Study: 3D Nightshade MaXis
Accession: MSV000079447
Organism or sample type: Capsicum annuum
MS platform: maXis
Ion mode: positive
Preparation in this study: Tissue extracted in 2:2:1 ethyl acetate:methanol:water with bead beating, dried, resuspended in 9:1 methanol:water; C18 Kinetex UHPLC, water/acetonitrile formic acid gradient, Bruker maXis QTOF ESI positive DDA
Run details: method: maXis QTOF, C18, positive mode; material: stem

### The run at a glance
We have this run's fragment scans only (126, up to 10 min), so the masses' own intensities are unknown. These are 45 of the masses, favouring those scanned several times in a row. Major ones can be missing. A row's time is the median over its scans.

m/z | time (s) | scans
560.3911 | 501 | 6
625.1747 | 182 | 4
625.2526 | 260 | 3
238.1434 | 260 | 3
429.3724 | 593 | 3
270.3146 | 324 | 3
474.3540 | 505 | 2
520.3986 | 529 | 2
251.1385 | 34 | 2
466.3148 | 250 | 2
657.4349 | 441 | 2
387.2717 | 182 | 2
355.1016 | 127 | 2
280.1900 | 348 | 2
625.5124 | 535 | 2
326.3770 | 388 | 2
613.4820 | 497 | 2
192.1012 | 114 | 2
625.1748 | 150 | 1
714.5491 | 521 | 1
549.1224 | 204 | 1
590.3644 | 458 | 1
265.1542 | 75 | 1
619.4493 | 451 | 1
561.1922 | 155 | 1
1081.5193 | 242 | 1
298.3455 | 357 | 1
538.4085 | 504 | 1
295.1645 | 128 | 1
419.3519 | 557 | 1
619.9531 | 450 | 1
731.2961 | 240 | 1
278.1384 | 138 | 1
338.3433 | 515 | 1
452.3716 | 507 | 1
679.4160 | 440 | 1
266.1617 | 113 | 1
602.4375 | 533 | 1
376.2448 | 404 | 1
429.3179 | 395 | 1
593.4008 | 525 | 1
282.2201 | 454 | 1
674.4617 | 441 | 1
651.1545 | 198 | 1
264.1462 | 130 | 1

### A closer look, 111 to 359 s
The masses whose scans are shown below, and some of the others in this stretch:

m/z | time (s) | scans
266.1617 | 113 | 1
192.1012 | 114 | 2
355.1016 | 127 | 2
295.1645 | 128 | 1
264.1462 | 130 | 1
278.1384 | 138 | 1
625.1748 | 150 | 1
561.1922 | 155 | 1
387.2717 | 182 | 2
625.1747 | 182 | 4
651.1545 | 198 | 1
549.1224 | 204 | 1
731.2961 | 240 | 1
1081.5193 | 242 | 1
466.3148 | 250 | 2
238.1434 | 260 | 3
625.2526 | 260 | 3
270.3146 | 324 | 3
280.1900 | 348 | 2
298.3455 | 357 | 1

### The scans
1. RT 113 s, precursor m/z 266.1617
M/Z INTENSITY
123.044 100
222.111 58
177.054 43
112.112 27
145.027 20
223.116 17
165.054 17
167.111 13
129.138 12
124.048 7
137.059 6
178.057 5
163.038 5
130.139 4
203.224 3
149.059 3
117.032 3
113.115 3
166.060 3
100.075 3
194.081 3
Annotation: Tentative formulas, best first: C12H20N5O2+, score 0.19. Small ions: 129.138 C7H17N2+, 112.112 C7H14N+.

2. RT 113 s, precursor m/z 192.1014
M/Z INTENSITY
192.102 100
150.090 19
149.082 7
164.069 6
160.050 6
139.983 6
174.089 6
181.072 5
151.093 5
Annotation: Composition C11H14NO2+; not identified further.

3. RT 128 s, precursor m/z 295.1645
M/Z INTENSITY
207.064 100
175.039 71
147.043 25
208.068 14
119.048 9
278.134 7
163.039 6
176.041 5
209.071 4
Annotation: Likely Sinapoylputrescine, COc1cc(C=CC(=O)NCCCCN)cc(OC)c1O (C15H22N2O4, [M+H]+).
Assigned peaks: 147.043: C9H7O2+ coumaroyl acylium; 163.039: C9H7O3+ caffeoyl acylium; 207.064: C11H11O4+ loss of C4H12N2
Structure candidates for C15H22N2O4 [M+H]+, most likely first: Sinapoylputrescine, COc1cc(C=CC(=O)NCCCCN)cc(OC)c1O 77%; none of these 23%

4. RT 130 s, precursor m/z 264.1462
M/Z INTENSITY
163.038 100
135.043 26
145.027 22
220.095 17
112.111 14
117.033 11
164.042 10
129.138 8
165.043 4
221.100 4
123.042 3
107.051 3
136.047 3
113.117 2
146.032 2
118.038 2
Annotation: Small ions: 129.138 C7H17N2+, 112.111 C7H14N+.

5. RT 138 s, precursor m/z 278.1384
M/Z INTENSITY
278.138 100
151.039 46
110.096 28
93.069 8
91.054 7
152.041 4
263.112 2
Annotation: [M+H]+ of C15H19NO4; best candidate, uncertain: Convolidine, COc1cc(C(=O)OC2CC3CCC(C2)N3)ccc1O.
Assigned peaks: 91.054: C7H7+; 93.069: C7H9+; 110.096: C7H12N+; 151.039: C8H7O3+; 278.138: C15H20NO4+ (precursor)
Structure candidates for C15H19NO4 [M+H]+, most likely first: Convolidine, COc1cc(C(=O)OC2CC3CCC(C2)N3)ccc1O 59%; none of these 41%

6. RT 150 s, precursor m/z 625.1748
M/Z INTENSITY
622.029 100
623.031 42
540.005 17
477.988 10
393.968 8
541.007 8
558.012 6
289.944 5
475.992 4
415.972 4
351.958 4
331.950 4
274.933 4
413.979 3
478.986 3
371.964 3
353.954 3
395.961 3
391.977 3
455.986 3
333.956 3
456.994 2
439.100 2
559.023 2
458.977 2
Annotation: Composition C28H33O16+; not identified further. Some main peaks are unassigned, so the spectrum may be mixed.

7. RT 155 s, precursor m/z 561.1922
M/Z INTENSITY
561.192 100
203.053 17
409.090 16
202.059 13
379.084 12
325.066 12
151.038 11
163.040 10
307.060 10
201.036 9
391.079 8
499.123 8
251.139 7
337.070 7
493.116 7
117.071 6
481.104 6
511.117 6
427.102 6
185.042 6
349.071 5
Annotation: [M+Na]+ of C26H34O12; a weak lead is COc1cc(C(OC2OC(CO)C(O)C(O)C2O)C(CO)Oc2ccc(C=CCO)cc2OC)ccc1O or something close to it.
Assigned peaks: 117.071: C9H9+; 151.038: C8H7O3+; 163.040: C9H7O3+; 185.042: C6H10NaO5+; 201.036: C6H10NaO6+; 203.053: C6H12NaO6+; 251.139: C16H20NaO+; 325.066: C16H14NaO6+; 337.070: C17H14NaO6+; 349.071: C11H18NaO11+; 427.102: C20H20NaO9+; 561.192: C26H34NaO12+ (precursor)

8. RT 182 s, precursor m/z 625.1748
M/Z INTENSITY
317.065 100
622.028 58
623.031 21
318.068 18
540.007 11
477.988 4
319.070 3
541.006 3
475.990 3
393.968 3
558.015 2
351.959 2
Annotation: Composition C28H33O16+; not identified further. This scan alone may not settle the call.

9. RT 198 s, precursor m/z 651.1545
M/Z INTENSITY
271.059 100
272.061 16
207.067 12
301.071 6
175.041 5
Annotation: [M+H]+ of C29H30O17; a weak lead is Malonylapiin, O=C(O)CC(=O)OCC1OC(Oc2cc(O)c3c(=O)cc(-c4ccc(O)cc4)oc3c2)C(OC2OCC(O)(CO)C2O)C(O)C1O or something close to it. Likely class: Flavonoids.
Assigned peaks: 271.059: C15H11O5+; 301.071: C16H13O6+
Structure candidates, most likely first: Malonylapiin, O=C(O)CC(=O)OCC1OC(Oc2cc(O)c3c(=O)cc(-c4ccc(O)cc4)oc3c2)C(OC2OCC(O)(CO)C2O)C(O)C1O as [M+H]+ 24%; O=C(O)CC(=O)OCC1OC(Oc2cc3c(O)cc(O)cc3[o+]c2-c2ccc(O)cc2)C(OC2OCC(O)C(O)C2O)C(O)C1O as [M]+ 6%; none of these 70%

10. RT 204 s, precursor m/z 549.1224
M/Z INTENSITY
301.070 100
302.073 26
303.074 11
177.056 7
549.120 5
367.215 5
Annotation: [M+H]+ of C25H24O14; a weak lead is COc1c(OC2OC(COC(=O)CC(=O)O)C(O)C(O)C2O)cc2oc(-c3ccc(O)cc3)cc(=O)c2c1O or something close to it.
Assigned peaks: 177.056: C10H9O3+; 301.070: C16H13O6+; 549.120: C25H25O14+ (precursor)

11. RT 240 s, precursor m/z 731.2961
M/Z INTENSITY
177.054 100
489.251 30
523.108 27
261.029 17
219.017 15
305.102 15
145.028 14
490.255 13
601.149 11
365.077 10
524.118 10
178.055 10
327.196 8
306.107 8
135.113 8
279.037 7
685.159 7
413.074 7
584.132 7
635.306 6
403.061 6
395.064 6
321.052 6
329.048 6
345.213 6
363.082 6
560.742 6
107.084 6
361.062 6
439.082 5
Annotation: Tentative formulas, best first: C38H43N4O11+, score 0.11.

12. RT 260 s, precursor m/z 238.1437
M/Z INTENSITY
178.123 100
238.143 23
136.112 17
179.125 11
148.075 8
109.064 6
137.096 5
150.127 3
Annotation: C13H20NO3+; most likely C13H19NO3 as [M+H]+. No structure assigned.
Assigned peaks: 109.064: C7H9O+; 136.112: C9H14N+; 137.096: C9H13O+; 148.075: C9H10NO+ loss of C4H10O2; 178.123: C11H16NO+ loss of C2H4O2; 238.143: C13H20NO3+ (precursor)

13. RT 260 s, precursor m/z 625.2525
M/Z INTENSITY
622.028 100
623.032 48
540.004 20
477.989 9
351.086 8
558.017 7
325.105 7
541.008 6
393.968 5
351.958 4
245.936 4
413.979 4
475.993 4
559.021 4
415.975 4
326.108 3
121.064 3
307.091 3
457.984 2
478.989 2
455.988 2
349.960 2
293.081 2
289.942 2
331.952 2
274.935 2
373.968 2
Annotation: Tentative composition C36H37N2O8+. Some main peaks are unassigned, so the spectrum may be mixed.

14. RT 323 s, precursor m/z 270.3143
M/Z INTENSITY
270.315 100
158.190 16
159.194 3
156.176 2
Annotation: Likely Dimethyldioctylammonium, CCCCCCCC[N+](C)(C)CCCCCCCC (C18H40N, [M]+). Likely class: Organonitrogen compounds.
Assigned peaks: 156.176: C10H22N+; 158.190: C10H24N+; 270.315: C18H40N+ (precursor)
Structure candidates for C18H40N [M]+, most likely first: Dimethyldioctylammonium, CCCCCCCC[N+](C)(C)CCCCCCCC 83%; none of these 17%

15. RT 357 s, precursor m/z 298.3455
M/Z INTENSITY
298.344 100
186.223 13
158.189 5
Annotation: [M]+ of C20H44N; a weak lead is Octyl-decyl-dimethylammonium, CCCCCCCCCC[N+](C)(C)CCCCCCCC or something close to it.
Assigned peaks: 158.189: C10H24N+; 186.223: C12H28N+; 298.344: C20H44N+ (precursor)

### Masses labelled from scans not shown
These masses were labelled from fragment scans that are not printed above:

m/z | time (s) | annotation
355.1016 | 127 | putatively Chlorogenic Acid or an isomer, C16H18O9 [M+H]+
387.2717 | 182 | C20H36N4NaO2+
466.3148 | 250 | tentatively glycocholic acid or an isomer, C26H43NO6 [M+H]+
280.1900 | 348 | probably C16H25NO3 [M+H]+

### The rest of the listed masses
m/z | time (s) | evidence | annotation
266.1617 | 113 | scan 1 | unassigned
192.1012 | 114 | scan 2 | probably C11H14NO2+
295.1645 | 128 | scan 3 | likely Sinapoylputrescine, C15H22N2O4 [M+H]+
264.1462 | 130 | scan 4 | unassigned
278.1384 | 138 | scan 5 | tentatively Convolidine, C15H19NO4 [M+H]+
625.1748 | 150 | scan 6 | probably C28H33O16+ (the spectrum may be mixed)
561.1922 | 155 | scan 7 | tentatively COc1cc(C(OC2OC(CO)C(O)C(O)C2O)C(CO)Oc2ccc(C=CCO)cc2OC)ccc1O or an isomer, C26H34O12 [M+Na]+
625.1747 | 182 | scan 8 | probably C28H33O16+
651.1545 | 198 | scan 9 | tentatively Malonylapiin or an isomer, C29H30O17 [M+H]+
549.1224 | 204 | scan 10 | tentatively COc1c(OC2OC(COC(=O)CC(=O)O)C(O)C(O)C2O)cc2oc(-c3ccc(O)cc3)cc(=O)c2c1O or an isomer, C25H24O14 [M+H]+
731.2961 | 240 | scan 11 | unassigned
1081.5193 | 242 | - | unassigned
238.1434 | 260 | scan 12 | probably C13H19NO3 [M+H]+
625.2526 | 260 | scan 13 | tentatively C36H37N2O8+ (the spectrum may be mixed)
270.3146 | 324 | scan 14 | likely Dimethyldioctylammonium, C18H40N [M]+, usually a lab contaminant
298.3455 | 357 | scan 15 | tentatively Octyl-decyl-dimethylammonium or an isomer, C20H44N [M]+, usually a lab contaminant